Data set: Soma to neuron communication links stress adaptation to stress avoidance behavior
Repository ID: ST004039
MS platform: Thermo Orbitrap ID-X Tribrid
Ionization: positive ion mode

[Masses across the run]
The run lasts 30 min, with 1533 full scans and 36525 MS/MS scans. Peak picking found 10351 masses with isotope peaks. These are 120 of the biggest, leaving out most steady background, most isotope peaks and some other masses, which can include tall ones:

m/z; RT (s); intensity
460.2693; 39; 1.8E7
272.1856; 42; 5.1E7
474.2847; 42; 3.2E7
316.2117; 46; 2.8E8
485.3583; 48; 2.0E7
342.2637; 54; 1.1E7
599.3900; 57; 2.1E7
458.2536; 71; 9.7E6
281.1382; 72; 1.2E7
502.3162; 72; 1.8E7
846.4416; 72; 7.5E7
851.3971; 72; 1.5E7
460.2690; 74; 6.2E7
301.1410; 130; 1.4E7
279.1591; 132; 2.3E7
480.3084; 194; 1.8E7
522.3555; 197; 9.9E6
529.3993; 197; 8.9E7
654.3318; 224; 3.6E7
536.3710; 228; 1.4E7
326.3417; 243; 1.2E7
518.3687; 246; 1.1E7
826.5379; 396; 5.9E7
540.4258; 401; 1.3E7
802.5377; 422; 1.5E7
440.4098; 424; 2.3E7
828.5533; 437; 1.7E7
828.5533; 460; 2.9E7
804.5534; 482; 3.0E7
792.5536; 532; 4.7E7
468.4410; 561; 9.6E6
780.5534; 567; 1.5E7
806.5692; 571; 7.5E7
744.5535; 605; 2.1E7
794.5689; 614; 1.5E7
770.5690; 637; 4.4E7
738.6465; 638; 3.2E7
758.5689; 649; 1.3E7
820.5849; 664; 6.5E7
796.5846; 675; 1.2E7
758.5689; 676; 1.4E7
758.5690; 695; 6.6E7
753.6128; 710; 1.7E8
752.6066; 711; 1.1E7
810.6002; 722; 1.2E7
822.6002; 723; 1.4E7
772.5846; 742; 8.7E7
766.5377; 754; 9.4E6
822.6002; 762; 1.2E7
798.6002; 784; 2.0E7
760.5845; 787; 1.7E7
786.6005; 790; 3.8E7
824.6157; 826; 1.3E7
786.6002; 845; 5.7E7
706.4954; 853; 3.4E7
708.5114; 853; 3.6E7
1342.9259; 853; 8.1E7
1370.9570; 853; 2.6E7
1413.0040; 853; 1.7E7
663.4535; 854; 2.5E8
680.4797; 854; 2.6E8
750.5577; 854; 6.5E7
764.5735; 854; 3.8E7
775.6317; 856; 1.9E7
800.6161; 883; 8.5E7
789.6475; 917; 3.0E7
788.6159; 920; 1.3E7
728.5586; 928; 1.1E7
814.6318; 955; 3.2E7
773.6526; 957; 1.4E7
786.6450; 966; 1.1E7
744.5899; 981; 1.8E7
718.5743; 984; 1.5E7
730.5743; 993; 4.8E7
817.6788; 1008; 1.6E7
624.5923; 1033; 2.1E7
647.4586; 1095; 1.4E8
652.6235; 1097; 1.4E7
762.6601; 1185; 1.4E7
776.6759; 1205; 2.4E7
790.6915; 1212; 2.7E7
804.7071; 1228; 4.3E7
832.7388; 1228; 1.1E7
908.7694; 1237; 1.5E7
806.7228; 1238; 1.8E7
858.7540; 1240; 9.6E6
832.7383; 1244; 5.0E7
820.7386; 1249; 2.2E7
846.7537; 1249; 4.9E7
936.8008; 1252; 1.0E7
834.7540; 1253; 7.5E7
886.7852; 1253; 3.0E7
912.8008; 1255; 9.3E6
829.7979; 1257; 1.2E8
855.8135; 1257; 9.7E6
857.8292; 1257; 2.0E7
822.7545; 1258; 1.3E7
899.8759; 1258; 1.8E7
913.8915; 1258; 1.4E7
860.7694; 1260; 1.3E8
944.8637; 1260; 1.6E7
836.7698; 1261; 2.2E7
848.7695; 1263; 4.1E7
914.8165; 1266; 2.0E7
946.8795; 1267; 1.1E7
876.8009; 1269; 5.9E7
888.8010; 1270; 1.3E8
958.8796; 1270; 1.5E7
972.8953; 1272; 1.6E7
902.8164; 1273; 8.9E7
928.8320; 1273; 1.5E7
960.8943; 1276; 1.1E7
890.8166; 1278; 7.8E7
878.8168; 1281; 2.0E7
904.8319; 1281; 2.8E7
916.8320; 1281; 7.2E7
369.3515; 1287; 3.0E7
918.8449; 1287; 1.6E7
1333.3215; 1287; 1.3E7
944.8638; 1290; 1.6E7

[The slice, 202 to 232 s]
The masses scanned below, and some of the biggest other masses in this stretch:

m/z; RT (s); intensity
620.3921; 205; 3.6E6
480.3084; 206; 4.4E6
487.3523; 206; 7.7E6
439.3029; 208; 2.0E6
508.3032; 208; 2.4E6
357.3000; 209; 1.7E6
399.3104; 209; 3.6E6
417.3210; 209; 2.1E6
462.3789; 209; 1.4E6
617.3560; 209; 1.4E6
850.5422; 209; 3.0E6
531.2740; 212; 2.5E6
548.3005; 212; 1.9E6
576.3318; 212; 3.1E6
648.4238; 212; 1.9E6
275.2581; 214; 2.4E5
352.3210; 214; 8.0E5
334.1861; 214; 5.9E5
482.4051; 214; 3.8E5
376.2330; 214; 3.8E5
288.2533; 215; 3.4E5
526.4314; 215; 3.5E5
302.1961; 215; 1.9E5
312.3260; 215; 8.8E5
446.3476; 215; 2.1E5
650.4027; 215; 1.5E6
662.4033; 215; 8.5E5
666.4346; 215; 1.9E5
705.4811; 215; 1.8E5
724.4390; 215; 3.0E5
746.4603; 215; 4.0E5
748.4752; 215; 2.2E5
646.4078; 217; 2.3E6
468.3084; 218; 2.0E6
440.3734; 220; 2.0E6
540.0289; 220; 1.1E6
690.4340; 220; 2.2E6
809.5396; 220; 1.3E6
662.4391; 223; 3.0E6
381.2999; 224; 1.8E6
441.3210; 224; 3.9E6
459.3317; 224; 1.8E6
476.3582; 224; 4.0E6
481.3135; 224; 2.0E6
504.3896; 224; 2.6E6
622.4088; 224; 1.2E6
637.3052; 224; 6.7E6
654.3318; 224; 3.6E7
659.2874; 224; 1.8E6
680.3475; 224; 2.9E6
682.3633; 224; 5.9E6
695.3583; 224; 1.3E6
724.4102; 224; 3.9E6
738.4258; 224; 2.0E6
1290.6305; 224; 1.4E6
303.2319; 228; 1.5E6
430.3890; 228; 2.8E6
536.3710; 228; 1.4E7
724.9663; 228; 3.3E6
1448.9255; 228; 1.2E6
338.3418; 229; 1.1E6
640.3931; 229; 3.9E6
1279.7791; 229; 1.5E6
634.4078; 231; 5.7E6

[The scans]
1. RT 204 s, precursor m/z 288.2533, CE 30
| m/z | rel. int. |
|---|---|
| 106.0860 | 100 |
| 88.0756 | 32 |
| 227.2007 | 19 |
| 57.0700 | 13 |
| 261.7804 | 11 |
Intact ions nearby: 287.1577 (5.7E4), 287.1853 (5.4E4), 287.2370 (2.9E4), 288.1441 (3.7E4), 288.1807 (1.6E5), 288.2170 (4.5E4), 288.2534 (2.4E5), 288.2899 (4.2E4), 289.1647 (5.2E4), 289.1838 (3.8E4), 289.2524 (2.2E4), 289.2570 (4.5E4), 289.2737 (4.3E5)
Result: Lauryl diethanolamide, CCCCCCCCCCCC(=O)N(CCO)CCO or a close isomer (C16H33NO3, [M+H]+). Likely class: Fatty Acyls.
Chance of each structure for C16H33NO3 [M+H]+:
  Lauryl diethanolamide, CCCCCCCCCCCC(=O)N(CCO)CCO, p=0.16
  something else, p=0.84
Peak formulas, by exact mass:
  57.0700 C4H9+
  88.0756 C4H10NO+
  106.0860 C4H12NO2+
  227.2007 C14H27O2+ loss of C2H7NO

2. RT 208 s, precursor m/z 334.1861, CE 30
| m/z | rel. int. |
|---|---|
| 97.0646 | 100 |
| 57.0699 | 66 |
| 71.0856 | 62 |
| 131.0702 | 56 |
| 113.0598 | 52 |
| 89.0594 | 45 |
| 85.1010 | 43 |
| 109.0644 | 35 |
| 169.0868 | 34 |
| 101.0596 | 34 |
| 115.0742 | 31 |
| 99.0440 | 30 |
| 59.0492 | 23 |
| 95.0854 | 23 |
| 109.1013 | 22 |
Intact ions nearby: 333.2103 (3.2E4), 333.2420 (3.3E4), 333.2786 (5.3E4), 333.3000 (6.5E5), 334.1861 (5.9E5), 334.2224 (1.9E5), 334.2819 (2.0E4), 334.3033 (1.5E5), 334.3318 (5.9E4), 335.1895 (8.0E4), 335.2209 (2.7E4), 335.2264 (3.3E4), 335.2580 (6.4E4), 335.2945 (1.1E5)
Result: Ion formula C15H28NO7+; adduct and structure open.
Peak formulas, by exact mass:
  57.0699 C4H9+
  59.0492 C3H7O+
  71.0856 C5H11+
  85.1010 C6H13+
  89.0594 C4H9O2+
  95.0854 C7H11+
  97.0646 C6H9O+
  99.0440 C5H7O2+
  101.0596 C5H9O2+
  109.0644 C7H9O+
  109.1013 C8H13+
  113.0598 C6H9O2+
  115.0742 C6H11O2+
  131.0702 C6H11O3+

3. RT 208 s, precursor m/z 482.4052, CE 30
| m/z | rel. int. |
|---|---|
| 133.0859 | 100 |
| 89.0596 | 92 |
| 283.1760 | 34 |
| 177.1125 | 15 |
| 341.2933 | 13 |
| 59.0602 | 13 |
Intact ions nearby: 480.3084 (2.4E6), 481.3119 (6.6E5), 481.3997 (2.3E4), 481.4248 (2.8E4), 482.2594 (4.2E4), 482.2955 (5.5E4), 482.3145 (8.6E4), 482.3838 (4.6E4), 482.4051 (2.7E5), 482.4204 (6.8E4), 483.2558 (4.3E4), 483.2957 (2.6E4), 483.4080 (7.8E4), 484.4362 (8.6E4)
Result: C25H56NO7+; most likely C25H52O7 as [M+NH4]+. No structure assigned. Likely class: Organooxygen compounds.
Chance of each structure for C25H52O7 [M+NH4]+:
  CCCCCCCCCCCCCOCCOCCOCCOCCOCCOCCO, p=0.28
  CCCCCCCCCCCC(C)OCCOCCOCCOCCOCCOCCO (in silico), p=0.06
  something else, p=0.66

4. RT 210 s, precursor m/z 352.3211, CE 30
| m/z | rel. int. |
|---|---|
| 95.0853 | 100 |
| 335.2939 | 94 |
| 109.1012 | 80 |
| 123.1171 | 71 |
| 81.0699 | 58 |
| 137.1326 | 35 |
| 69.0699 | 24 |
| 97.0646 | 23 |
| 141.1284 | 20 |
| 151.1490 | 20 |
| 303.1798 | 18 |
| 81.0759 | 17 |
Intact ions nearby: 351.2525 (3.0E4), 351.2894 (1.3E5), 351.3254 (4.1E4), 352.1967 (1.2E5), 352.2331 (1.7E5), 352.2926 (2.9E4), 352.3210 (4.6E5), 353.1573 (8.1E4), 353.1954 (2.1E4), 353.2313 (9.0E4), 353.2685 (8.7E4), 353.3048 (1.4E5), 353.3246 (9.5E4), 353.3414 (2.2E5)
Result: C22H42NO2+; most likely C22H38O2 as [M+NH4]+. No structure assigned.
Peak formulas, by exact mass:
  69.0699 C5H9+
  81.0699 C6H9+
  95.0853 C7H11+
  97.0646 C6H9O+
  109.1012 C8H13+
  123.1171 C9H15+
  137.1326 C10H17+
  335.2939 C22H39O2+ loss of NH3

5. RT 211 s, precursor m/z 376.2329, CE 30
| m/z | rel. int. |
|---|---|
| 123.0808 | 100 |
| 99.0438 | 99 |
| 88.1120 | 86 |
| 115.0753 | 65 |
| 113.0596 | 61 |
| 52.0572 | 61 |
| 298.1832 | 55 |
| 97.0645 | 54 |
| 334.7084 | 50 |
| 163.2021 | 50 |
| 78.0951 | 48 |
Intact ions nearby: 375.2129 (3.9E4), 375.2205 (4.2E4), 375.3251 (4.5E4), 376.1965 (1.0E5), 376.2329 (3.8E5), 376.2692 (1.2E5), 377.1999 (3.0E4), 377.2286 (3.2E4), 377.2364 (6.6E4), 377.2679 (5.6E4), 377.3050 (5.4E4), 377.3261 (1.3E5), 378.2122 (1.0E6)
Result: Best ion formula, uncertain: C18H34NO7+.
Peak formulas, by exact mass:
  88.1120 C5H14N+
  97.0645 C6H9O+
  99.0438 C5H7O2+
  113.0596 C6H9O2+
  115.0753 C6H11O2+
  123.0808 C8H11O+

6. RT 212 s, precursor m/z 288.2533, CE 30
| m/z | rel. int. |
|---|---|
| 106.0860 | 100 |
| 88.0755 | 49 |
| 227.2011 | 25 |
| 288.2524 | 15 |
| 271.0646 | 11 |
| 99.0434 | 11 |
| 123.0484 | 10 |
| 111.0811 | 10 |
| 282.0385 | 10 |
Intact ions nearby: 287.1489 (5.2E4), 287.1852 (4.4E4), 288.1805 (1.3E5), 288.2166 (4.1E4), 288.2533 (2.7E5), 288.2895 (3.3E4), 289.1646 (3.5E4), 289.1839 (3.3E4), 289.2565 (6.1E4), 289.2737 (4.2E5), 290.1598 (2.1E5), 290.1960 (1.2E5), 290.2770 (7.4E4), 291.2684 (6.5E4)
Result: Lauryl diethanolamide, CCCCCCCCCCCC(=O)N(CCO)CCO or a close isomer (C16H33NO3, [M+H]+). Likely class: Fatty Acyls.
Chance of each structure for C16H33NO3 [M+H]+:
  Lauryl diethanolamide, CCCCCCCCCCCC(=O)N(CCO)CCO, p=0.16
  something else, p=0.84
Peak formulas, by exact mass:
  88.0755 C4H10NO+
  99.0434 C5H7O2+
  106.0860 C4H12NO2+
  111.0811 C7H11O+
  227.2011 C14H27O2+ loss of C2H7NO
  288.2524 C16H34NO3+ precursor

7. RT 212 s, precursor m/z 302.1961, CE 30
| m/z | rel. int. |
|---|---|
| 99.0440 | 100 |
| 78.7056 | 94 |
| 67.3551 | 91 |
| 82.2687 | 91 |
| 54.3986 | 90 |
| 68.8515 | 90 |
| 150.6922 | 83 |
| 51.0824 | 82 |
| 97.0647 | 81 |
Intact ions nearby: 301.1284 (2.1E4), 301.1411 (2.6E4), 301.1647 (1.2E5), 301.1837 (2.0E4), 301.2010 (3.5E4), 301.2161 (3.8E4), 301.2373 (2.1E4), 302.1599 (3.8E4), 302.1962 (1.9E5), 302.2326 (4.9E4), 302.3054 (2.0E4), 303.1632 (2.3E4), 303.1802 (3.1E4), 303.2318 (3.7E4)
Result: Ion formula C15H28NO5+; adduct and structure open. Much of the strong signal is not assigned to this ion.

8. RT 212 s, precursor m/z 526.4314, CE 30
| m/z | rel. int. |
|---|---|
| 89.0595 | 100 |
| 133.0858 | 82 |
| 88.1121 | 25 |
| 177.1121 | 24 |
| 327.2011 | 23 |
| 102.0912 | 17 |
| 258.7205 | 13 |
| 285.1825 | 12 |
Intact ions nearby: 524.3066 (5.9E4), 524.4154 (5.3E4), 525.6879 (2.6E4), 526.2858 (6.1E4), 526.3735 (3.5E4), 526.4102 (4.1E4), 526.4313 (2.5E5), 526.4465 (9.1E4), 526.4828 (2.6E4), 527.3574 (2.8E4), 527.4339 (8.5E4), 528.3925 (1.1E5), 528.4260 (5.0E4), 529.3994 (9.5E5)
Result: Ion formula C27H60NO8+; adduct and structure open. Likely class: Organooxygen compounds.
Peak formulas, by exact mass:
  327.2011 C14H31O8+

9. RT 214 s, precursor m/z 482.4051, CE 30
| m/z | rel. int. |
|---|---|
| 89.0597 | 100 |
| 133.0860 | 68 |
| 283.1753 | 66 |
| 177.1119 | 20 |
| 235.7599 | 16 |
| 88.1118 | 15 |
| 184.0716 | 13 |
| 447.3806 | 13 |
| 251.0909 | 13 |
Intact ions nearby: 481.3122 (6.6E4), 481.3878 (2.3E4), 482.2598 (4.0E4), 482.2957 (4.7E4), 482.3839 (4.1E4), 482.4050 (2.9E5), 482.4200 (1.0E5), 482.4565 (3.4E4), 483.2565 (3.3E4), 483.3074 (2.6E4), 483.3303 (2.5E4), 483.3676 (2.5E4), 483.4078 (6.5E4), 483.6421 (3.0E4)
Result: C25H56NO7+; most likely C25H52O7 as [M+NH4]+. No structure assigned. Likely class: Organooxygen compounds.
Chance of each structure for C25H52O7 [M+NH4]+:
  CCCCCCCCCCCCCOCCOCCOCCOCCOCCOCCO, p=0.28
  CCCCCCCCCCCC(C)OCCOCCOCCOCCOCCOCCO (in silico), p=0.06
  something else, p=0.66
Peak formulas, by exact mass:
  283.1753 C12H27O7+

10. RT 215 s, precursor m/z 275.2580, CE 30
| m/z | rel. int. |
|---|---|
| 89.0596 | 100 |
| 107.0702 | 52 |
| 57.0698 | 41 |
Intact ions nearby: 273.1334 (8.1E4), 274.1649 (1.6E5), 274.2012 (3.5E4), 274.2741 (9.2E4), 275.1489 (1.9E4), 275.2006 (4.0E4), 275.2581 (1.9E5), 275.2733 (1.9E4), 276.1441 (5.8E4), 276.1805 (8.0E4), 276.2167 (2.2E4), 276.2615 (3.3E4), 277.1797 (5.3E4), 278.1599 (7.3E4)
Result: Ion formula C16H35O3+; adduct and structure open.
Chance of each structure for C16H34O3 [M+H]+:
  2-(2-dodecoxyethoxy)ethanol, CCCCCCCCCCCCOCCOCCO, p=0.15
  something else, p=0.85
Peak formulas, by exact mass:
  57.0698 C4H9+
  107.0702 C4H11O3+

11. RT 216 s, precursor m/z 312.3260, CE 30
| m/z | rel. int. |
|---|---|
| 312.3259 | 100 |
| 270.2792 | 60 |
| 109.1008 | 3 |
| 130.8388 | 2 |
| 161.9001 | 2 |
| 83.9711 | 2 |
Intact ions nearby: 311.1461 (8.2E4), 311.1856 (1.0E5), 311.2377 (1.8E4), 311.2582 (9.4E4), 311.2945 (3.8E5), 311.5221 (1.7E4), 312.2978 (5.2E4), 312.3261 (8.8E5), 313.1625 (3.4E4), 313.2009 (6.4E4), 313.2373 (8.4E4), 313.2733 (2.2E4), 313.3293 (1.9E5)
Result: Ion formula C20H42NO+; adduct and structure open.
Peak formulas, by exact mass:
  109.1008 C8H13+
  270.2792 C17H36NO+ loss of C3H6
  312.3259 C20H42NO+ precursor

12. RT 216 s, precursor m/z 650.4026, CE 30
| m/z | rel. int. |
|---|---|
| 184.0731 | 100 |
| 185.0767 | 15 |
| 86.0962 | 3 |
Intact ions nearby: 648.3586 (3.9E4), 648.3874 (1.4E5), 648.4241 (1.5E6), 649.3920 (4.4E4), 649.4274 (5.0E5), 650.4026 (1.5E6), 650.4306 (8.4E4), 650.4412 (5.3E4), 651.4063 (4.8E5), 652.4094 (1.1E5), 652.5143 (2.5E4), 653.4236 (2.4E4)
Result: Ion formula C32H61NO10P+; adduct and structure open. Likely class: Glycerophospholipids.
Peak formulas, by exact mass:
  184.0731 C5H15NO4P+

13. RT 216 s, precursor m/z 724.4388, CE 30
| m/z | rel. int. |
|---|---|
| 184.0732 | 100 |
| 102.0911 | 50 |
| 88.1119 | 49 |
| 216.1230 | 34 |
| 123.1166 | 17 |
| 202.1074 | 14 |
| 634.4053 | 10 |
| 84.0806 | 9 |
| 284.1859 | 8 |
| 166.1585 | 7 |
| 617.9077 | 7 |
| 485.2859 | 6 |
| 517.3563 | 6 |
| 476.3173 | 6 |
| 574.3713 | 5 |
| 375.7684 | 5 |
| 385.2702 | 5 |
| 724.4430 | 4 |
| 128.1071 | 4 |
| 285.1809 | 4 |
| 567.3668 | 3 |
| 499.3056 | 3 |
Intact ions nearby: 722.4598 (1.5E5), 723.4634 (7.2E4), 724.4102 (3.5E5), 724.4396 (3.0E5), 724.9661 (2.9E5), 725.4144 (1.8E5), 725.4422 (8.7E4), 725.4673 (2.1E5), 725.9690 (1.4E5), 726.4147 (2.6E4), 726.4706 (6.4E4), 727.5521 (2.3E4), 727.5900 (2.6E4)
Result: Fragments with one fitting formula: 166.1585 C11H20N+, 123.1166 C9H15+, 102.0911 C5H12NO+, 88.1119 C5H14N+, 84.0806 C5H10N+. Formula: undetermined. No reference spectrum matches. The spectrum may be mixed.

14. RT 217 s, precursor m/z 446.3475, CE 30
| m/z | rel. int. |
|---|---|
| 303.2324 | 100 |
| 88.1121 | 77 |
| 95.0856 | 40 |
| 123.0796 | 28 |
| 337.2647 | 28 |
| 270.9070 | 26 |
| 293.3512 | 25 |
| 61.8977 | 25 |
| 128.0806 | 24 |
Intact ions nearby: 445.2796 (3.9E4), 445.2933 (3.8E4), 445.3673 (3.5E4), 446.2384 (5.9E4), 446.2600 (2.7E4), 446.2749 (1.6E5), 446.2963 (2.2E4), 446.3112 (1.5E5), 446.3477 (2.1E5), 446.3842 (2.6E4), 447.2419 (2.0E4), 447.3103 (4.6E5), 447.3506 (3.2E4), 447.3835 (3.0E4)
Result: Best ion formula, uncertain: C24H48NO6+. This ion alone may not settle the call. Much of the strong signal is not assigned to this ion. The spectrum may be mixed.

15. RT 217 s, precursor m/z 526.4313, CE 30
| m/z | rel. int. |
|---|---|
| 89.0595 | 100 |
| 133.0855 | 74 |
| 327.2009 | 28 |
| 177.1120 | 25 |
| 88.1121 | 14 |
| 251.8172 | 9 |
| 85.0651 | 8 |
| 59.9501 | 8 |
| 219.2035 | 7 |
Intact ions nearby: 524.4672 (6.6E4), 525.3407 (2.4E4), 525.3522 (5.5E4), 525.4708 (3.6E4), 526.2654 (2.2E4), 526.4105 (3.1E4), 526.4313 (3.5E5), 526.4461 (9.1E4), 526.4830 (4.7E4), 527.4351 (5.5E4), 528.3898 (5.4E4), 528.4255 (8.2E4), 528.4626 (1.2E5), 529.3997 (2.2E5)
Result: C27H60NO8+; most likely C27H56O8 as [M+NH4]+. No structure assigned. Likely class: Organooxygen compounds.
Chance of each structure for C27H56O8 [M+NH4]+:
  CCCCCCCCCCCCCOCCOCCOCCOCCOCCOCCOCCO, p=0.19
  CCCCCCCCCCCC(C)OCCOCCOCCOCCOCCOCCOCCO (in silico), p=0.10
  something else, p=0.71
Peak formulas, by exact mass:
  85.0651 C5H9O+
  327.2009 C14H31O8+

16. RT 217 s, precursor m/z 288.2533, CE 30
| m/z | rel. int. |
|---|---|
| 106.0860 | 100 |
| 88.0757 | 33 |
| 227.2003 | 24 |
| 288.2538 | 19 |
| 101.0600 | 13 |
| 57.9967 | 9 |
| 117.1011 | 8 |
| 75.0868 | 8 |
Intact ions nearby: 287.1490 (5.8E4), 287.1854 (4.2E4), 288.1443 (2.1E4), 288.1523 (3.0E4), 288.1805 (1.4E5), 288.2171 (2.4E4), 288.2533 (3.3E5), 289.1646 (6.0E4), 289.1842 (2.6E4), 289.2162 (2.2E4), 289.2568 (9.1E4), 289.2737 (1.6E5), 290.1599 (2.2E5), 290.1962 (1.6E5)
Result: Lauryl diethanolamide, CCCCCCCCCCCC(=O)N(CCO)CCO or a close isomer (C16H33NO3, [M+H]+). Likely class: Fatty Acyls.
Chance of each structure for C16H33NO3 [M+H]+:
  Lauryl diethanolamide, CCCCCCCCCCCC(=O)N(CCO)CCO, p=0.16
  something else, p=0.84
Peak formulas, by exact mass:
  88.0757 C4H10NO+
  101.0600 C5H9O2+
  106.0860 C4H12NO2+
  227.2003 C14H27O2+ loss of C2H7NO
  288.2538 C16H34NO3+ precursor

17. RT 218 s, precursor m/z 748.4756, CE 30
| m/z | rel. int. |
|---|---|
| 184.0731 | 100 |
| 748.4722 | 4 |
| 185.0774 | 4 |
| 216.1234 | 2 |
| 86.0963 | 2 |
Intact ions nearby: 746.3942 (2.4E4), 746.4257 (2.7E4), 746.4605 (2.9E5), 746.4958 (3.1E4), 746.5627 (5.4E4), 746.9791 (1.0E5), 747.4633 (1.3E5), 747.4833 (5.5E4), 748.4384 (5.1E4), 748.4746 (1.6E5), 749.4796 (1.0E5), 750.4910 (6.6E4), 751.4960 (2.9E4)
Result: Tentatively the lipid PC 30:3;O3 (C38H70NO11P, [M+H]+).
Peak formulas, by exact mass:
  184.0731 C5H15NO4P+
  748.4722 C38H71NO11P+ precursor

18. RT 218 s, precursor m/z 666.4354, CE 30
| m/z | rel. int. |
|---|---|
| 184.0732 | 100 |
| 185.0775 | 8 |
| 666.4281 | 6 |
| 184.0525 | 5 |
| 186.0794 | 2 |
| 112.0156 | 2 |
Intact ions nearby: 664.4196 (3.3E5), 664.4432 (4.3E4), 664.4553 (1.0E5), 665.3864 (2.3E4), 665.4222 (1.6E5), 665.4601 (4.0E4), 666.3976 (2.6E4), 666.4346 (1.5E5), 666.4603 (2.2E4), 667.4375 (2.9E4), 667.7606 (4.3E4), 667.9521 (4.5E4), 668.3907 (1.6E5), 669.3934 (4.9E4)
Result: Tentatively the lipid PC 25:1;O2 (C33H64NO10P, [M+H]+).
Peak formulas, by exact mass:
  184.0732 C5H15NO4P+
  666.4281 C33H65NO10P+ precursor

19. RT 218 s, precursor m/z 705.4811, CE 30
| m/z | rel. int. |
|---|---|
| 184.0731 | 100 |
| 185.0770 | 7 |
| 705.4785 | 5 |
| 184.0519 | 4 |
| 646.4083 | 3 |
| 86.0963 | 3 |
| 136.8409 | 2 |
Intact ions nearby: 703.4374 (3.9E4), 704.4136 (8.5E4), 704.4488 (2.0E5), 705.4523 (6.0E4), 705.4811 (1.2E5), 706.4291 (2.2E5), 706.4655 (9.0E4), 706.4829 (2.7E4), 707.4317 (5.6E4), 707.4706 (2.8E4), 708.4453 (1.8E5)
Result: Best ion formula, uncertain: C36H70N2O9P+. This ion alone may not settle the call.
Peak formulas, by exact mass:
  184.0731 C5H15NO4P+
  705.4785 C36H70N2O9P+ precursor

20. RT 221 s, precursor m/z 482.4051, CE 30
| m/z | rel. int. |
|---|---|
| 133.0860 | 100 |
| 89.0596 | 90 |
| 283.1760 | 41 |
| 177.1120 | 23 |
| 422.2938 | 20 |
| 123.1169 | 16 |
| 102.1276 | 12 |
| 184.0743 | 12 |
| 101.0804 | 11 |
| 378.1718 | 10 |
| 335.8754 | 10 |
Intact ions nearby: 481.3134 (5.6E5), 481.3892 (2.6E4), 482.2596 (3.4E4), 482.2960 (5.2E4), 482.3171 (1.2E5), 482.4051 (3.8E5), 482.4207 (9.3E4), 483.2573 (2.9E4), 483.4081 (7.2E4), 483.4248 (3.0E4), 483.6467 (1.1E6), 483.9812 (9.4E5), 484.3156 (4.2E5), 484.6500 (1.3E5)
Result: C25H56NO7+; most likely C25H52O7 as [M+NH4]+. No structure assigned. Likely class: Organooxygen compounds.
Chance of each structure for C25H52O7 [M+NH4]+:
  CCCCCCCCCCCCCOCCOCCOCCOCCOCCOCCO, p=0.28
  CCCCCCCCCCCC(C)OCCOCCOCCOCCOCCOCCO (in silico), p=0.06
  something else, p=0.66
Peak formulas, by exact mass:
  123.1169 C9H15+

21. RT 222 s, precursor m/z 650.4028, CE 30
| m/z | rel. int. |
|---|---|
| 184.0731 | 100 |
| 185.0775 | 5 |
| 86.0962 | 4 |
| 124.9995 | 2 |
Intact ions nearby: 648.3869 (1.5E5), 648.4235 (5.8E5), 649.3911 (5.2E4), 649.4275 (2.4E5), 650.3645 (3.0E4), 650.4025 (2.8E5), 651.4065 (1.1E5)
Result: Ion formula C32H61NO10P+; adduct and structure open. Likely class: Glycerophospholipids.
Peak formulas, by exact mass:
  184.0731 C5H15NO4P+

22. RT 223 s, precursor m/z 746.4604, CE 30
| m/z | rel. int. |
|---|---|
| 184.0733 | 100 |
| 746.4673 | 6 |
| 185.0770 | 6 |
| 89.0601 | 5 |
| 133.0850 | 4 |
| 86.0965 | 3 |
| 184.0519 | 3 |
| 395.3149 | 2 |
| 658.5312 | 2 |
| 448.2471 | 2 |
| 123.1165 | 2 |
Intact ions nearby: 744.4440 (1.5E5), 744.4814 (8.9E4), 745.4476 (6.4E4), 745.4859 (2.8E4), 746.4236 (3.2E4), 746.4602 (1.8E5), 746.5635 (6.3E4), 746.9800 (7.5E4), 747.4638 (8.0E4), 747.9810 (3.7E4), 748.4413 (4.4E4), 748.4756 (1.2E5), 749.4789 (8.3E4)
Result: Best ion formula, uncertain: C38H69NO11P+. This ion alone may not settle the call.
Peak formulas, by exact mass:
  184.0733 C5H15NO4P+
  746.4673 C38H69NO11P+ precursor

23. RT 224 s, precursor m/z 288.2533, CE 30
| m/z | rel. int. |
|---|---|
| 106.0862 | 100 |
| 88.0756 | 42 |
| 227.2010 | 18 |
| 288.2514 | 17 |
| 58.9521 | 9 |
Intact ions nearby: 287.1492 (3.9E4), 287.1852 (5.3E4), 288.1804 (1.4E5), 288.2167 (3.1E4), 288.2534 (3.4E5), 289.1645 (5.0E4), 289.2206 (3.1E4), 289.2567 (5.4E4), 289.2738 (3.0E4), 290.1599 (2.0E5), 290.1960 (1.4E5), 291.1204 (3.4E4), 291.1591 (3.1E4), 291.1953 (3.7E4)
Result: Lauryl diethanolamide, CCCCCCCCCCCC(=O)N(CCO)CCO or a close isomer (C16H33NO3, [M+H]+). Likely class: Fatty Acyls.
Chance of each structure for C16H33NO3 [M+H]+:
  Lauryl diethanolamide, CCCCCCCCCCCC(=O)N(CCO)CCO, p=0.16
  something else, p=0.84
Peak formulas, by exact mass:
  88.0756 C4H10NO+
  106.0862 C4H12NO2+
  227.2010 C14H27O2+ loss of C2H7NO
  288.2514 C16H34NO3+ precursor

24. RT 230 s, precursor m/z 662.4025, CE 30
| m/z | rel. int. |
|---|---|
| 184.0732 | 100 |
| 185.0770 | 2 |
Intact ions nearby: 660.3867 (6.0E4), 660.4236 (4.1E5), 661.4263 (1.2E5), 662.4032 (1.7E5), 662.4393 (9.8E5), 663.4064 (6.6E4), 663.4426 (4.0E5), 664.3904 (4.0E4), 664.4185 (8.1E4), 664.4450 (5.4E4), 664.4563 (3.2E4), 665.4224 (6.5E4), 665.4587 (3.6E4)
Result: C33H61NO10P+; most likely C33H60NO10P as [M+H]+. No structure assigned. Likely class: Glycerophospholipids. The spectrum may be mixed.
Peak formulas, by exact mass:
  184.0732 C5H15NO4P+

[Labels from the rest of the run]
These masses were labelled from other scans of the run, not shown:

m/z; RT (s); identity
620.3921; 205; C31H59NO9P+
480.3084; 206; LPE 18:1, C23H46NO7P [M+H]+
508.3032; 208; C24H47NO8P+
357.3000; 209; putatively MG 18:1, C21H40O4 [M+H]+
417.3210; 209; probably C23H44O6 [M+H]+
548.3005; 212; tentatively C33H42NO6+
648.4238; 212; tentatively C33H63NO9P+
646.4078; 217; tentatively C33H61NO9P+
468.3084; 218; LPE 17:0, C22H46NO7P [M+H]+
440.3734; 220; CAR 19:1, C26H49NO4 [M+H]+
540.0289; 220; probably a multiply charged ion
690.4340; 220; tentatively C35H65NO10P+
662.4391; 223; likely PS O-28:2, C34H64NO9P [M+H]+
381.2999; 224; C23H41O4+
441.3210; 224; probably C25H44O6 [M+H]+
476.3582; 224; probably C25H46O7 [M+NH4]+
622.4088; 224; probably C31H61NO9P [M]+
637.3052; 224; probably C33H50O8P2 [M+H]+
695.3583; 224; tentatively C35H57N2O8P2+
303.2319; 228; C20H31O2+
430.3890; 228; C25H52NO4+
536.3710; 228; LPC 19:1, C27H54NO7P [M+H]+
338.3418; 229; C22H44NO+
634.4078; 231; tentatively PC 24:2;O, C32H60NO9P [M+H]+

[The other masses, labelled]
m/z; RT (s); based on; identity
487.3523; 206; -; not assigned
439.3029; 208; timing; probably [M+Na]+ of the molecule that gives 417.3210 (C23H44O6)
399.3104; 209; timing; probably [M+H-H2O]+ of the molecule that gives 417.3210 (C23H44O6)
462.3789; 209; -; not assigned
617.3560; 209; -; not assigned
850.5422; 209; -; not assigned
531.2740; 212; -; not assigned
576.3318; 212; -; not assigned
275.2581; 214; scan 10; C16H35O3+
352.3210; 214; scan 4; probably C22H38O2 [M+NH4]+
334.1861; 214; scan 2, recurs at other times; C15H28NO7+ (perhaps background, or a peak's tail)
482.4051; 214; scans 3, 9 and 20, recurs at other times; probably C25H52O7 [M+NH4]+ (perhaps background, or a peak's tail)
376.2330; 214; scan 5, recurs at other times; tentatively C18H34NO7+ (perhaps background, or a peak's tail)
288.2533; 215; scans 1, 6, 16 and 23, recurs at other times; Lauryl diethanolamide or an isomer, C16H33NO3 [M+H]+, usually a lab contaminant (perhaps background, or a peak's tail)
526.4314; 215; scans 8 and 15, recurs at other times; probably C27H56O8 [M+NH4]+ (perhaps background, or a peak's tail)
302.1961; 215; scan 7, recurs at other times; probably C15H28NO5+ (the spectrum may be mixed) (perhaps background, or a peak's tail)
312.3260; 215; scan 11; C20H42NO+
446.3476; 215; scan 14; tentatively C24H48NO6+ (the spectrum may be mixed)
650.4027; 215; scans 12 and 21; C32H61NO10P+
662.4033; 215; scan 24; probably C33H60NO10P [M+H]+ (the spectrum may be mixed)
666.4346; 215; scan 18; tentatively PC 25:1;O2, C33H64NO10P [M+H]+
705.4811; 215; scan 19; tentatively C36H70N2O9P+
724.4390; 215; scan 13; not assigned
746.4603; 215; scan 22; tentatively C38H69NO11P+
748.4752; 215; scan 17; tentatively PC 30:3;O3, C38H70NO11P [M+H]+
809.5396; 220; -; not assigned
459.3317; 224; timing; probably [M+H]+ of the molecule that gives 476.3582 (C25H46O7)
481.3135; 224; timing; probably [M+Na]+ of the molecule that gives 476.3582 (C25H46O7)
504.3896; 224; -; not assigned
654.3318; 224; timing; probably [M+NH4]+ of the molecule that gives 637.3052 (C33H50O8P2)
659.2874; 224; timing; probably [M+Na]+ of the molecule that gives 637.3052 (C33H50O8P2)
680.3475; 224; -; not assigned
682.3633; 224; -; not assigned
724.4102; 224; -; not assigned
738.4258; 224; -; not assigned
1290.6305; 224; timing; probably [2M+NH4]+ of the molecule that gives 637.3052 (C33H50O8P2)
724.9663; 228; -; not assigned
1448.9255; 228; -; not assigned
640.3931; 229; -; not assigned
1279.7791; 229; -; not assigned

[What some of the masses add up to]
- At 209 s, 3 masses probably come from one molecule, C23H44O6: 417.3210 [M+H]+, 439.3029 [M+Na]+ and 399.3104 [M+H-H2O]+.
- At 224 s, 4 masses probably come from one molecule, C33H50O8P2: 637.3052 [M+H]+, 659.2874 [M+Na]+, 654.3318 [M+NH4]+ and 1290.6305 [2M+NH4]+.
- At 224 s, 3 masses probably come from one molecule, C25H46O7: 476.3582 [M+NH4]+, 459.3317 [M+H]+ and 481.3135 [M+Na]+.